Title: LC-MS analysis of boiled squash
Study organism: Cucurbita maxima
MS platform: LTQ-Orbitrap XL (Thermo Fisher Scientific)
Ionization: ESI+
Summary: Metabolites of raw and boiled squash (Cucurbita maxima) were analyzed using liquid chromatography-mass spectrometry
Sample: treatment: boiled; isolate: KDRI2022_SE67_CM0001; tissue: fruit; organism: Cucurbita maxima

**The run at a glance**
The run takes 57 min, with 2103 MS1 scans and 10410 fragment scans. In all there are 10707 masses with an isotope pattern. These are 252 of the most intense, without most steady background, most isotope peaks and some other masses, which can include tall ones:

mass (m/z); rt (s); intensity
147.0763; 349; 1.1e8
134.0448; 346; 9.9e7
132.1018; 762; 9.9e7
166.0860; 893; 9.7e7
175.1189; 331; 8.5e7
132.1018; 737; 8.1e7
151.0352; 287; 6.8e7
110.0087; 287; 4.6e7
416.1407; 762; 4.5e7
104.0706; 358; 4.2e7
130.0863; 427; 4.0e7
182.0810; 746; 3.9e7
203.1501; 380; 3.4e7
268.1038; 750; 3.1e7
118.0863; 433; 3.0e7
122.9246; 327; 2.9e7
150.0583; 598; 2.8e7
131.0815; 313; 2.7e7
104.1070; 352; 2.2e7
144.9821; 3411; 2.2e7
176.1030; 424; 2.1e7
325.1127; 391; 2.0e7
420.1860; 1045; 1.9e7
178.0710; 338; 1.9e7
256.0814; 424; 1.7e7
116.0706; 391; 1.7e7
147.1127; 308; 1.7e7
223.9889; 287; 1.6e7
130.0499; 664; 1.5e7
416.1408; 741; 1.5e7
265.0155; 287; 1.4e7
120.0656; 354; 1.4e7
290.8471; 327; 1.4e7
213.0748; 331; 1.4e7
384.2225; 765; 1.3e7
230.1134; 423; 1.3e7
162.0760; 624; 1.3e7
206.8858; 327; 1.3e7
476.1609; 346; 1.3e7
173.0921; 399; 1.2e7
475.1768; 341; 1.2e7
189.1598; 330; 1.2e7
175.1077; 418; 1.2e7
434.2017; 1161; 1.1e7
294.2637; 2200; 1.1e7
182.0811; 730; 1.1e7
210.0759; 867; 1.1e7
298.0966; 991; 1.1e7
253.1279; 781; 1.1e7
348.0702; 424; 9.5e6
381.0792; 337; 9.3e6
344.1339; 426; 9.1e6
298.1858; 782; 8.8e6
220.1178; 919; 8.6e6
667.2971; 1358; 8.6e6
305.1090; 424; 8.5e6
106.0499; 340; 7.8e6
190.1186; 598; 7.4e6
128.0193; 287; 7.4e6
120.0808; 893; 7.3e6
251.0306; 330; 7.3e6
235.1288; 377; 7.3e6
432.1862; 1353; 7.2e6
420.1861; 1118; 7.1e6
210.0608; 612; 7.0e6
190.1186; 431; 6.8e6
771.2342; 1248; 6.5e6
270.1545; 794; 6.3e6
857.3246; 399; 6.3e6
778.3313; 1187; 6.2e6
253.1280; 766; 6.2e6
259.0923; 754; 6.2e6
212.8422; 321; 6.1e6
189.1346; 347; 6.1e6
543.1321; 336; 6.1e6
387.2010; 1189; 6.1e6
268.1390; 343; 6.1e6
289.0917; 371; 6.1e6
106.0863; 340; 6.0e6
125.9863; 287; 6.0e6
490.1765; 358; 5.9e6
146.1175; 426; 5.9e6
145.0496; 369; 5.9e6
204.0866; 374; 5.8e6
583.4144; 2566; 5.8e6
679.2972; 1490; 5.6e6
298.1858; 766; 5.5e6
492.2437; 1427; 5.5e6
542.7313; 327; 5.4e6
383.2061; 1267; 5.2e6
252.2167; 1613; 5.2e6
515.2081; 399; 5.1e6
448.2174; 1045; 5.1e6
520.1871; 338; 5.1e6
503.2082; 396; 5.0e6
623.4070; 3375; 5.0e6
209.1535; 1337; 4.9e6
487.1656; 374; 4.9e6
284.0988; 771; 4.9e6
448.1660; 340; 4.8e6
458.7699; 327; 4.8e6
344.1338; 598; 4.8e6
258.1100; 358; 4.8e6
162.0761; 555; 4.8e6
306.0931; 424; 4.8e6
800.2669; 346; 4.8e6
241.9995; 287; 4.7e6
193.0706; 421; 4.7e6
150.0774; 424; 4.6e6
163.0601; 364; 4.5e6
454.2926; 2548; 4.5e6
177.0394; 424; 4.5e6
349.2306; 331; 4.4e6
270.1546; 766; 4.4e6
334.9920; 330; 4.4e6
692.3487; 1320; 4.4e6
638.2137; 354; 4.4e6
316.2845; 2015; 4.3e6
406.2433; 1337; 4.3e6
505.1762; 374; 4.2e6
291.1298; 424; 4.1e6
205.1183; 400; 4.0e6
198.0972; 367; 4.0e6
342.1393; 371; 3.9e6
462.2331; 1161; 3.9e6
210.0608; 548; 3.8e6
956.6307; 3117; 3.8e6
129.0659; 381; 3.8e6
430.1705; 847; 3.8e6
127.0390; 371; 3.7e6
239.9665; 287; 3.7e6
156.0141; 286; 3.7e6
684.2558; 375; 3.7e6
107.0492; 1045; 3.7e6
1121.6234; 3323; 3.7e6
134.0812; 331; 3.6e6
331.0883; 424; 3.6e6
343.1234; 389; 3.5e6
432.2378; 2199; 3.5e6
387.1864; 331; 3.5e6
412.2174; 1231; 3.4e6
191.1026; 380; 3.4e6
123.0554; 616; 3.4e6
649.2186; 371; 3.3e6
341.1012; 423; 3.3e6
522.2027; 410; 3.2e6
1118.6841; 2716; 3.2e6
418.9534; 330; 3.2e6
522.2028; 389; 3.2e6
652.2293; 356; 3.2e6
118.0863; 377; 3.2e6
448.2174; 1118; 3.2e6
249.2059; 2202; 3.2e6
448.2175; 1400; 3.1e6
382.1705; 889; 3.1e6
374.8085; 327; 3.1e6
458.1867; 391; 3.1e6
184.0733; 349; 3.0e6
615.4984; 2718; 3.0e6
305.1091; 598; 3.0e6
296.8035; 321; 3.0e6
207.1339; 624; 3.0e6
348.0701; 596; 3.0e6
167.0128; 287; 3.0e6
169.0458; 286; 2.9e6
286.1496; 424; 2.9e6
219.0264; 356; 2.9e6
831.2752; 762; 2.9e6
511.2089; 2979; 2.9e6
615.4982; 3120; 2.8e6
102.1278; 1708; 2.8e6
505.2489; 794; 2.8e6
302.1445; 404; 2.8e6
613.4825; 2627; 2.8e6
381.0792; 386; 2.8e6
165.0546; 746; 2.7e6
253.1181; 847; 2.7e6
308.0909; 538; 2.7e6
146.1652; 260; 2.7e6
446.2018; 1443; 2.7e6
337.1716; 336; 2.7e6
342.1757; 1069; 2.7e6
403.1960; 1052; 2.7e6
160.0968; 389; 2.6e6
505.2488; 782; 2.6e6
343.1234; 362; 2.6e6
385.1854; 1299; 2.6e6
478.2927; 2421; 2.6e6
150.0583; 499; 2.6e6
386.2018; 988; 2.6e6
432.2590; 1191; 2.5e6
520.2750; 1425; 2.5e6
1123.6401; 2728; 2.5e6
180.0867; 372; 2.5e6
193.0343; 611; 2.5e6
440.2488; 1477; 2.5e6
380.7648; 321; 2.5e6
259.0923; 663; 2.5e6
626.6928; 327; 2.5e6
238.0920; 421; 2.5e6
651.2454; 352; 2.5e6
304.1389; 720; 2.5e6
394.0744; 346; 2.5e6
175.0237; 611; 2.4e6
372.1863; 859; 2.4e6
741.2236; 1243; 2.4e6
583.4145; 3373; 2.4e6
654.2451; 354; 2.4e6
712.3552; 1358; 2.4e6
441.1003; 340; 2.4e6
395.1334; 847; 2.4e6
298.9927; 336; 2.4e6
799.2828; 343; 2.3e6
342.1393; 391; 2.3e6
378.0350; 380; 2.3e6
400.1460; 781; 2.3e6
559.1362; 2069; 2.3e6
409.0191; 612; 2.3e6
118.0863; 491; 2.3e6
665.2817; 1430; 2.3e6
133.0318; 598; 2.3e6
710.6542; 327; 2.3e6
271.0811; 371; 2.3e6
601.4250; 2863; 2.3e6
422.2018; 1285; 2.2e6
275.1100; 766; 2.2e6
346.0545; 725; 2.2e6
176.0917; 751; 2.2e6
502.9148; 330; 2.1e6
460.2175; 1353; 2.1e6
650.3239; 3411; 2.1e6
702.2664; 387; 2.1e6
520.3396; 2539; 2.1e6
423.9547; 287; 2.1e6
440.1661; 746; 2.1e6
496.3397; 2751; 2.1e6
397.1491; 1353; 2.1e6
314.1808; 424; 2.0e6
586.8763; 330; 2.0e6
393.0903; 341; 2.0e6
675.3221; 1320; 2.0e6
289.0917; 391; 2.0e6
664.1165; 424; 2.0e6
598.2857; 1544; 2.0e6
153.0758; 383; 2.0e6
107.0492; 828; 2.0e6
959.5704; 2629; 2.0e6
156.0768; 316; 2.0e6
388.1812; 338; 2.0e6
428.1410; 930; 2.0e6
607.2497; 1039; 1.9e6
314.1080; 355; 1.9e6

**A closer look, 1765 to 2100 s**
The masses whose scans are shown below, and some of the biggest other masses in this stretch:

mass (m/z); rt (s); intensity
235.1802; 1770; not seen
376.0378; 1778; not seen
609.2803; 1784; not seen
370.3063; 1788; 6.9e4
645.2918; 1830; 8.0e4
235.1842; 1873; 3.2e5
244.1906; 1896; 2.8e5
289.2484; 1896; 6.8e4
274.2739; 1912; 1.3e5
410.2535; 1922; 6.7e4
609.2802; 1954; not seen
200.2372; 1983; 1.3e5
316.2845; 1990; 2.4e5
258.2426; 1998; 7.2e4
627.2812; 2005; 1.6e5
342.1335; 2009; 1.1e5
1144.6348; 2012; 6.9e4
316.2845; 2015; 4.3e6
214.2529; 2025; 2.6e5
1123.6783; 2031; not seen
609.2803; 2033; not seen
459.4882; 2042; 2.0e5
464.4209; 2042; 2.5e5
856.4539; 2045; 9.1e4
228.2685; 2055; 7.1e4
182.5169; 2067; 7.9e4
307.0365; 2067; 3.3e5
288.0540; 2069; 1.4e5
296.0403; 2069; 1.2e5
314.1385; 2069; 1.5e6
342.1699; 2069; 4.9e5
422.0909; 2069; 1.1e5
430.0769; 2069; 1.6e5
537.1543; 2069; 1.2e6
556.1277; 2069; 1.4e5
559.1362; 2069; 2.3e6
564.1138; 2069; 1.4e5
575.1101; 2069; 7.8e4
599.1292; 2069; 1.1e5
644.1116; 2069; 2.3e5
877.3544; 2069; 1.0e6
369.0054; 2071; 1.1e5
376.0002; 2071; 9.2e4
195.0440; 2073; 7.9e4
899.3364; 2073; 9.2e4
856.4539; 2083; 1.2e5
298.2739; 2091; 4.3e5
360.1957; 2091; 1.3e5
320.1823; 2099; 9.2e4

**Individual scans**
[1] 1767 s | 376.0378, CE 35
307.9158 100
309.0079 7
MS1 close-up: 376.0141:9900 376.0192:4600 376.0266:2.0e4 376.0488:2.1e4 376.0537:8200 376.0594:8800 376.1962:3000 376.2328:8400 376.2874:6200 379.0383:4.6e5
Ion formula probably C15H17Cl3N3O2+. A better scan would help confirm this. Some main peaks are unassigned, so the spectrum may be mixed.

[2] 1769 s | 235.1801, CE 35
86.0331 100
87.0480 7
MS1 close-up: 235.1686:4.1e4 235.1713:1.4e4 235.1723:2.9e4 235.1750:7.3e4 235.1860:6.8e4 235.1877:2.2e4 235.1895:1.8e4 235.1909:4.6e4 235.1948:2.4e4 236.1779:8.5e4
Ion formula probably C14H23N2O+. Some main peaks are unassigned, so the spectrum may be mixed.

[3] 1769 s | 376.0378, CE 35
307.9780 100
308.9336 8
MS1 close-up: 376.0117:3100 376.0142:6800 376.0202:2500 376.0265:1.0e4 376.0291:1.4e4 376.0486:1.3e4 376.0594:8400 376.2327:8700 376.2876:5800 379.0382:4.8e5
Ion formula probably C15H17Cl3N3O2+. A better scan would help confirm this.

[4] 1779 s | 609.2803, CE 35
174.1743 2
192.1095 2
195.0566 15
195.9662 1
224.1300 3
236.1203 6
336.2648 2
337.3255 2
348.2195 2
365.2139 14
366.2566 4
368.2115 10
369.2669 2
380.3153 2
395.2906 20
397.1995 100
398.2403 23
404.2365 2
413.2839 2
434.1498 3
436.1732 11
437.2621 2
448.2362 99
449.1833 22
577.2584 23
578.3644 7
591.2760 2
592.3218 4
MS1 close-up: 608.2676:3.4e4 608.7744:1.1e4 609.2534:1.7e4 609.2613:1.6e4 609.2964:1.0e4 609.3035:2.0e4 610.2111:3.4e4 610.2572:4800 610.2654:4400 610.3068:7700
Tentatively Reserpine, COC(=O)C1C2CC3c4[nH]c5cc(OC)ccc5c4CCN3CC2CC(OC(=O)c2cc(OC)c(OC)c(OC)c2)C1OC or a related isomer (C33H40N2O9, [M+H]+). A better scan would help confirm this. Estimated probability 0.58.
Chance of each structure for C33H40N2O9 [M+H]+: Reserpine, COC(=O)C1C2CC3c4[nH]c5cc(OC)ccc5c4CCN3CC2CC(OC(=O)c2cc(OC)c(OC)c(OC)c2)C1OC 0.40; Methoserpidine, COC(=O)C1C2CC3c4[nH]c5ccc(OC)cc5c4CCN3CC2CC(OC(=O)c2cc(OC)c(OC)c(OC)c2)C1OC 0.11; other 0.49
Peak formulas, by exact mass: m/z 195.0566 C12H7N2O+; m/z 436.1732 C25H26NO6+; m/z 577.2584 C32H37N2O8+

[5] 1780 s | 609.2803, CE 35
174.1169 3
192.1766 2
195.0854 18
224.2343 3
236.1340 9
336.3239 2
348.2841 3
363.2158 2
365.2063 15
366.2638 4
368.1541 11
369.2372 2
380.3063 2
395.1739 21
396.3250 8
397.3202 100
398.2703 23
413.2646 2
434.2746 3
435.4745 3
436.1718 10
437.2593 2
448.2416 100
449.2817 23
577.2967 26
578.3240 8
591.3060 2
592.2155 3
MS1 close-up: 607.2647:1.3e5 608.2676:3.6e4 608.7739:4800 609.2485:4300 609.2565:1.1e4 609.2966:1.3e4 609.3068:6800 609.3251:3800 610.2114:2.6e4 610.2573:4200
Ion formula probably C33H41N2O9+. A better scan would help confirm this.

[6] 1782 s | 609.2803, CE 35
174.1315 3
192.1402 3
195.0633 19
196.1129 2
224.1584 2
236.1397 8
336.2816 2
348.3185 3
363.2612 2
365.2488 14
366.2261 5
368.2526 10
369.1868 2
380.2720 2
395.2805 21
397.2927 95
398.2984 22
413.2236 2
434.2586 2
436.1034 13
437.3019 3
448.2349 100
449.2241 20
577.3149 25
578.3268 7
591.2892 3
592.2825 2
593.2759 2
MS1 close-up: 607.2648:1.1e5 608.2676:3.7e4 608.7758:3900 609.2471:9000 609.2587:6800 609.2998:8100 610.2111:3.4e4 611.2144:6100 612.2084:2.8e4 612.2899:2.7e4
Likely Reserpine, COC(=O)C1C2CC3c4[nH]c5cc(OC)ccc5c4CCN3CC2CC(OC(=O)c2cc(OC)c(OC)c(OC)c2)C1OC or a close isomer (C33H40N2O9, [M+H]+). A better scan would help confirm this. Estimated probability 0.77.
Chance of each structure for C33H40N2O9 [M+H]+: Reserpine, COC(=O)C1C2CC3c4[nH]c5cc(OC)ccc5c4CCN3CC2CC(OC(=O)c2cc(OC)c(OC)c(OC)c2)C1OC 0.40; Methoserpidine, COC(=O)C1C2CC3c4[nH]c5ccc(OC)cc5c4CCN3CC2CC(OC(=O)c2cc(OC)c(OC)c(OC)c2)C1OC 0.16; other 0.44
Peak formulas, by exact mass: m/z 195.0633 C10H11O4+; m/z 365.2488 C25H33O2+; m/z 366.2261 C20H32NO5+; m/z 397.2927 C30H37+; m/z 436.1034 C23H18NO8+; m/z 448.2349 C24H34NO7+

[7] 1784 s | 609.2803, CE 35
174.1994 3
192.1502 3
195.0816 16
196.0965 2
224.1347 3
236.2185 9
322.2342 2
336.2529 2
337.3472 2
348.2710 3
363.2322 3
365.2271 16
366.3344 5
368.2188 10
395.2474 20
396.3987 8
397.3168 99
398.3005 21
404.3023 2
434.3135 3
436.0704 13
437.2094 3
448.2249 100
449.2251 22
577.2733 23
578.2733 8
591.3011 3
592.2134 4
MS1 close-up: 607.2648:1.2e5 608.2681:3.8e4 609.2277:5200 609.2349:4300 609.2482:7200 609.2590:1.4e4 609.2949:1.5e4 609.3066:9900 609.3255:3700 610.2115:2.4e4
Tentatively Methoserpidine, COC(=O)C1C2CC3c4[nH]c5ccc(OC)cc5c4CCN3CC2CC(OC(=O)c2cc(OC)c(OC)c(OC)c2)C1OC or a related isomer (C33H40N2O9, [M+H]+). A better scan would help confirm this. Estimated probability 0.51.
Peak formulas, by exact mass: m/z 195.0816 C14H11O+; m/z 395.2474 C28H31N2+; m/z 448.2249 C31H30NO2+

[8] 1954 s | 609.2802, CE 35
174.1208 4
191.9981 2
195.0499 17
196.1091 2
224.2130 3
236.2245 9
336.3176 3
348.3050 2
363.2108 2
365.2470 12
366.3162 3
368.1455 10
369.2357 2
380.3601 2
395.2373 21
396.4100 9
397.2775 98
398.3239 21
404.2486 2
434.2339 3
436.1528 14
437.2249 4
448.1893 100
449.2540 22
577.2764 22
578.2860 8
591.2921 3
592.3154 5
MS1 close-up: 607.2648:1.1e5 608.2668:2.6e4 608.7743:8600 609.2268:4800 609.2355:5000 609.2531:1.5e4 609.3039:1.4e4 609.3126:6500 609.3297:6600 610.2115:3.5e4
Ion formula probably C33H41N2O9+. A better scan would help confirm this. Estimated probability 0.72.
Peak formulas, by exact mass: m/z 195.0499 C6H11O7+; m/z 448.1893 C30H26NO3+; m/z 449.2540 C25H37O7+

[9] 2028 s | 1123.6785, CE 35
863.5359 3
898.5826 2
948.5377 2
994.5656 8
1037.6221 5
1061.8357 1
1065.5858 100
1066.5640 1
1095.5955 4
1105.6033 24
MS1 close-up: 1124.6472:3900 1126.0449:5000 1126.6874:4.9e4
Ion formula probably C60H92N8NaO11+. A better scan would help confirm this. Some main peaks are unassigned, so the spectrum may be mixed.

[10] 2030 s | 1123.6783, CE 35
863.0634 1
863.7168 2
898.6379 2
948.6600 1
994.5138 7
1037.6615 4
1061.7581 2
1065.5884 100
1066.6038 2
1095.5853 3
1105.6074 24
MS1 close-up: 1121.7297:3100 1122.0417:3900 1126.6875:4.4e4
Ion formula probably C60H92N8NaO11+. A better scan would help confirm this. Some main peaks are unassigned, so the spectrum may be mixed.

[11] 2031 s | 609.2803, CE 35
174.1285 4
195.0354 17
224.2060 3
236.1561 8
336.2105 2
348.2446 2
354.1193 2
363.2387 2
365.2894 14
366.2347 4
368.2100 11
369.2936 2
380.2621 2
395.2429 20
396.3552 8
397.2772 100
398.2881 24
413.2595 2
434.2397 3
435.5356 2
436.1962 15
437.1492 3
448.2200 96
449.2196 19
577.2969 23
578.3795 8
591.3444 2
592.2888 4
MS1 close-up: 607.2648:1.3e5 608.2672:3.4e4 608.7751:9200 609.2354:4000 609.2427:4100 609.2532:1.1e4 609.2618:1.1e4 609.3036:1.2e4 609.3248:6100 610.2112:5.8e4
[M+H]+ of C33H40N2O9; best candidate, uncertain: Reserpine, COC(=O)C1C2CC3c4[nH]c5cc(OC)ccc5c4CCN3CC2CC(OC(=O)c2cc(OC)c(OC)c(OC)c2)C1OC. A better scan would help confirm this. Estimated probability 0.57.
Chance of each structure for C33H40N2O9 [M+H]+: Reserpine, COC(=O)C1C2CC3c4[nH]c5cc(OC)ccc5c4CCN3CC2CC(OC(=O)c2cc(OC)c(OC)c(OC)c2)C1OC 0.57; Methoserpidine, COC(=O)C1C2CC3c4[nH]c5ccc(OC)cc5c4CCN3CC2CC(OC(=O)c2cc(OC)c(OC)c(OC)c2)C1OC 0.11; other 0.32
Peak formulas, by exact mass: m/z 395.2429 C22H35O6+; m/z 398.2881 C29H36N+; m/z 436.1962 C22H30NO8+

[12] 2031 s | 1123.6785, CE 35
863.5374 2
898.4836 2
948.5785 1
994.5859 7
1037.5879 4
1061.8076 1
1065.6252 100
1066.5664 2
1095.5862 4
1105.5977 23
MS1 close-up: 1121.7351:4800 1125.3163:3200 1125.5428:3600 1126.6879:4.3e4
Tentatively Aureobasidin A, CCC(C)C1NC(=O)C2CCCN2C(=O)C(Cc2ccccc2)N(C)C(=O)C(Cc2ccccc2)NC(=O)C(C(C)C)N(C)C(=O)C(C(C)CC)OC(=O)C(C(C)(C)O)N(C)C(=O)C(CC(C)C)NC(=O)C(C(C)C)N(C)C1=O or a related isomer (C60H92N8O11, [M+Na]+). A better scan would help confirm this. Estimated probability 0.60.
Peak formulas, by exact mass: m/z 1037.5879 C56H82N6NaO11+; m/z 1065.6252 C58H86N6NaO11+

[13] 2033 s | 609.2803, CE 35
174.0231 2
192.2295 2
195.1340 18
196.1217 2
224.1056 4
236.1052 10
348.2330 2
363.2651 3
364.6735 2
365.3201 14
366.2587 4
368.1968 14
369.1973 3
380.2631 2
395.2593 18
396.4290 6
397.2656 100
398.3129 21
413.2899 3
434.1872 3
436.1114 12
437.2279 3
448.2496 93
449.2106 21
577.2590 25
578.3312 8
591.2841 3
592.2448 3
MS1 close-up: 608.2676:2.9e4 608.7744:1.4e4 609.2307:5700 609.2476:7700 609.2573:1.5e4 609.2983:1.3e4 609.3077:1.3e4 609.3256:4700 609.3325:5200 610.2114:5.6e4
[M+H]+ of C33H40N2O9; best candidate, uncertain: Reserpine, COC(=O)C1C2CC3c4[nH]c5cc(OC)ccc5c4CCN3CC2CC(OC(=O)c2cc(OC)c(OC)c(OC)c2)C1OC. A better scan would help confirm this. Estimated probability 0.51.
Chance of each structure for C33H40N2O9 [M+H]+: Reserpine, COC(=O)C1C2CC3c4[nH]c5cc(OC)ccc5c4CCN3CC2CC(OC(=O)c2cc(OC)c(OC)c(OC)c2)C1OC 0.51; Methoserpidine, COC(=O)C1C2CC3c4[nH]c5ccc(OC)cc5c4CCN3CC2CC(OC(=O)c2cc(OC)c(OC)c(OC)c2)C1OC 0.13; other 0.36
Peak formulas, by exact mass: m/z 195.1340 C7H19N2O4+; m/z 236.1052 C16H14NO+; m/z 395.2593 C26H35O3+; m/z 397.2656 C28H33N2+; m/z 577.2590 C32H37N2O8+

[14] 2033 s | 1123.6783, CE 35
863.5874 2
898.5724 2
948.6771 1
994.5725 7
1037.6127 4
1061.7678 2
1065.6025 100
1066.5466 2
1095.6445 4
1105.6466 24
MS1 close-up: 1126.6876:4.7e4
Tentatively Aureobasidin A, CCC(C)C1NC(=O)C2CCCN2C(=O)C(Cc2ccccc2)N(C)C(=O)C(Cc2ccccc2)NC(=O)C(C(C)C)N(C)C(=O)C(C(C)CC)OC(=O)C(C(C)(C)O)N(C)C(=O)C(CC(C)C)NC(=O)C(C(C)C)N(C)C1=O or a related isomer (C60H92N8O11, [M+Na]+). A better scan would help confirm this. Estimated probability 0.59.
Peak formulas, by exact mass: m/z 1065.6025 C56H82N8NaO11+

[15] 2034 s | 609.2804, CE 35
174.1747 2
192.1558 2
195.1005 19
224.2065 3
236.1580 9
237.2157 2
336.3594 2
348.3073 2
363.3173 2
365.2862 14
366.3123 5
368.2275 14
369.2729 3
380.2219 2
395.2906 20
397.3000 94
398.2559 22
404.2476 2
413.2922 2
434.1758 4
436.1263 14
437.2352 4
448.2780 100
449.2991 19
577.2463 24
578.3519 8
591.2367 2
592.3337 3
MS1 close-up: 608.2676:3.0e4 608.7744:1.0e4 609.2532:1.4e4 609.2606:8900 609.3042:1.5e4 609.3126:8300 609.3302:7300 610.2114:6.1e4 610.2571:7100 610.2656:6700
Ion formula probably C33H41N2O9+. A better scan would help confirm this.

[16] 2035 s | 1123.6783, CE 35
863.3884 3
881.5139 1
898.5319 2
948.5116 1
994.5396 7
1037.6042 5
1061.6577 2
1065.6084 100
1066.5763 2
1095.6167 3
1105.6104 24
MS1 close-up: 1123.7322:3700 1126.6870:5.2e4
Tentatively Aureobasidin A, CCC(C)C1NC(=O)C2CCCN2C(=O)C(Cc2ccccc2)N(C)C(=O)C(Cc2ccccc2)NC(=O)C(C(C)C)N(C)C(=O)C(C(C)CC)OC(=O)C(C(C)(C)O)N(C)C(=O)C(CC(C)C)NC(=O)C(C(C)C)N(C)C1=O or a related isomer (C60H92N8O11, [M+Na]+). A better scan would help confirm this. Estimated probability 0.60.
Peak formulas, by exact mass: m/z 1065.6084 C56H82N8NaO11+

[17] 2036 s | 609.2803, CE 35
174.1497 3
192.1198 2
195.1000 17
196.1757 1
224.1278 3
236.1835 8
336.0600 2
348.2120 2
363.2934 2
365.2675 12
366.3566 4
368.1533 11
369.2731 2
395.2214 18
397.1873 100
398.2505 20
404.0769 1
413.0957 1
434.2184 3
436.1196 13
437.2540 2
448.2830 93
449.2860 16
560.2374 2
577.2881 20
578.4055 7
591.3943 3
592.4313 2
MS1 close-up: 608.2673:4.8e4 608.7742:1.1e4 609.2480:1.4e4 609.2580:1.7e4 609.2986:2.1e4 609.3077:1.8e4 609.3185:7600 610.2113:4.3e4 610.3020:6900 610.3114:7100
[M+H]+ of C33H40N2O9; best candidate, uncertain: Reserpine, COC(=O)C1C2CC3c4[nH]c5cc(OC)ccc5c4CCN3CC2CC(OC(=O)c2cc(OC)c(OC)c(OC)c2)C1OC. A better scan would help confirm this. Estimated probability 0.51.
Chance of each structure for C33H40N2O9 [M+H]+: Reserpine, COC(=O)C1C2CC3c4[nH]c5cc(OC)ccc5c4CCN3CC2CC(OC(=O)c2cc(OC)c(OC)c(OC)c2)C1OC 0.51; Methoserpidine, COC(=O)C1C2CC3c4[nH]c5ccc(OC)cc5c4CCN3CC2CC(OC(=O)c2cc(OC)c(OC)c(OC)c2)C1OC 0.18; COC(=O)C1=C(OC)C(OC(=O)c2cc(OC)c(OC)c(OC)c2)CC2CN3CCC4c5ccc(OC)cc5NC4C3CC12 0.03; other 0.28
Peak formulas, by exact mass: m/z 195.1000 C11H15O3+; m/z 236.1835 C11H26NO4+; m/z 448.2830 C29H38NO3+

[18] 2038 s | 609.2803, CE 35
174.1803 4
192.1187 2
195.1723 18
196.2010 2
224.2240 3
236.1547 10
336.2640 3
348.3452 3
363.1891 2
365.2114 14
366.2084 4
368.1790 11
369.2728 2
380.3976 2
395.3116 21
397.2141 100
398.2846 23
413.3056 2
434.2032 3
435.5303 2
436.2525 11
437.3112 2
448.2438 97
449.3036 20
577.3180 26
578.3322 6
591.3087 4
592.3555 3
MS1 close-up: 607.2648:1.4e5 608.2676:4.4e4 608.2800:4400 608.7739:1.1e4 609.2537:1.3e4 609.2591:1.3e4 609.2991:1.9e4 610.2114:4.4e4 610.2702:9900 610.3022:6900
[M+H]+ of C33H40N2O9; best candidate, uncertain: Reserpine, COC(=O)C1C2CC3c4[nH]c5cc(OC)ccc5c4CCN3CC2CC(OC(=O)c2cc(OC)c(OC)c(OC)c2)C1OC. Estimated probability 0.56.
Chance of each structure for C33H40N2O9 [M+H]+: Reserpine, COC(=O)C1C2CC3c4[nH]c5cc(OC)ccc5c4CCN3CC2CC(OC(=O)c2cc(OC)c(OC)c(OC)c2)C1OC 0.56; other 0.44
Peak formulas, by exact mass: m/z 365.2114 C24H29O3+; m/z 366.2084 C23H28NO3+; m/z 398.2846 C29H36N+; m/z 449.3036 C30H41O3+

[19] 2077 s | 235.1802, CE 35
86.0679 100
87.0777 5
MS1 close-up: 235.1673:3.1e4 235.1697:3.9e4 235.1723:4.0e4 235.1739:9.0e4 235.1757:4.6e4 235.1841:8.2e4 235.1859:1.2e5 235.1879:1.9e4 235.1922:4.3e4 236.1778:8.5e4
Ion formula probably C14H23N2O+. Some main peaks are unassigned, so the spectrum may be mixed.

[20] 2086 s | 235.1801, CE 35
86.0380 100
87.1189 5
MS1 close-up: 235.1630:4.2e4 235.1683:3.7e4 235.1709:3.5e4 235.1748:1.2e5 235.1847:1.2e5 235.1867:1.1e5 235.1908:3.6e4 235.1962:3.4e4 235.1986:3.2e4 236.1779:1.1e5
Ion formula probably C14H23N2O+. Some main peaks are unassigned, so the spectrum may be mixed.

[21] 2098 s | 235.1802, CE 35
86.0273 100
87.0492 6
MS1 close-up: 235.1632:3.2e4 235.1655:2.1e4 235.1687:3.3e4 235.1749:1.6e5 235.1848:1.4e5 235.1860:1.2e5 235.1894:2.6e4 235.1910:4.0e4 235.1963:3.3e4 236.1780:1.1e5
Ion formula probably C14H23N2O+. Some main peaks are unassigned, so the spectrum may be mixed.

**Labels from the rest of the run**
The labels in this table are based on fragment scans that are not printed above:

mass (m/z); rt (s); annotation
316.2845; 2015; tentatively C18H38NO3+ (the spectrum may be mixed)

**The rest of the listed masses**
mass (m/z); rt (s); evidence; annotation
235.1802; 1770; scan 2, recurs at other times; tentatively C14H23N2O+ (the spectrum may be mixed) (not in the survey scan, so doubtful) (perhaps background, or a peak's tail)
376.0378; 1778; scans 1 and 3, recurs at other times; tentatively C15H17Cl3N3O2+ (the spectrum may be mixed) (not in the survey scan, so doubtful) (perhaps background, or a peak's tail)
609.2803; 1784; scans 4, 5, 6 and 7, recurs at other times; likely Reserpine or an isomer, C33H40N2O9 [M+H]+, often an added standard (not in the survey scan, so doubtful) (perhaps background, or a peak's tail)
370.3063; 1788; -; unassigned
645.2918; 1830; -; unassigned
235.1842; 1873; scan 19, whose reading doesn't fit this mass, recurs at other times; unassigned (perhaps background, or a peak's tail)
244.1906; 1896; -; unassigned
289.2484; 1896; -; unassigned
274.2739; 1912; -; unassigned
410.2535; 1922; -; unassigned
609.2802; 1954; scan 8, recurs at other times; tentatively C33H41N2O9+ (not in the survey scan, so doubtful) (perhaps background, or a peak's tail)
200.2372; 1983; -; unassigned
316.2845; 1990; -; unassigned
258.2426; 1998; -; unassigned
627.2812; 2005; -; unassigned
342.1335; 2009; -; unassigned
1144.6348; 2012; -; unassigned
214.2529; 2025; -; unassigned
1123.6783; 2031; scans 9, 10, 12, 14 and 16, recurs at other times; tentatively Aureobasidin A or an isomer, C60H92N8O11 [M+Na]+ (not in the survey scan, so doubtful) (perhaps background, or a peak's tail)
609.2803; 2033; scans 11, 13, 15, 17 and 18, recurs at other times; tentatively Reserpine, C33H40N2O9 [M+H]+, often an added standard (not in the survey scan, so doubtful) (perhaps background, or a peak's tail)
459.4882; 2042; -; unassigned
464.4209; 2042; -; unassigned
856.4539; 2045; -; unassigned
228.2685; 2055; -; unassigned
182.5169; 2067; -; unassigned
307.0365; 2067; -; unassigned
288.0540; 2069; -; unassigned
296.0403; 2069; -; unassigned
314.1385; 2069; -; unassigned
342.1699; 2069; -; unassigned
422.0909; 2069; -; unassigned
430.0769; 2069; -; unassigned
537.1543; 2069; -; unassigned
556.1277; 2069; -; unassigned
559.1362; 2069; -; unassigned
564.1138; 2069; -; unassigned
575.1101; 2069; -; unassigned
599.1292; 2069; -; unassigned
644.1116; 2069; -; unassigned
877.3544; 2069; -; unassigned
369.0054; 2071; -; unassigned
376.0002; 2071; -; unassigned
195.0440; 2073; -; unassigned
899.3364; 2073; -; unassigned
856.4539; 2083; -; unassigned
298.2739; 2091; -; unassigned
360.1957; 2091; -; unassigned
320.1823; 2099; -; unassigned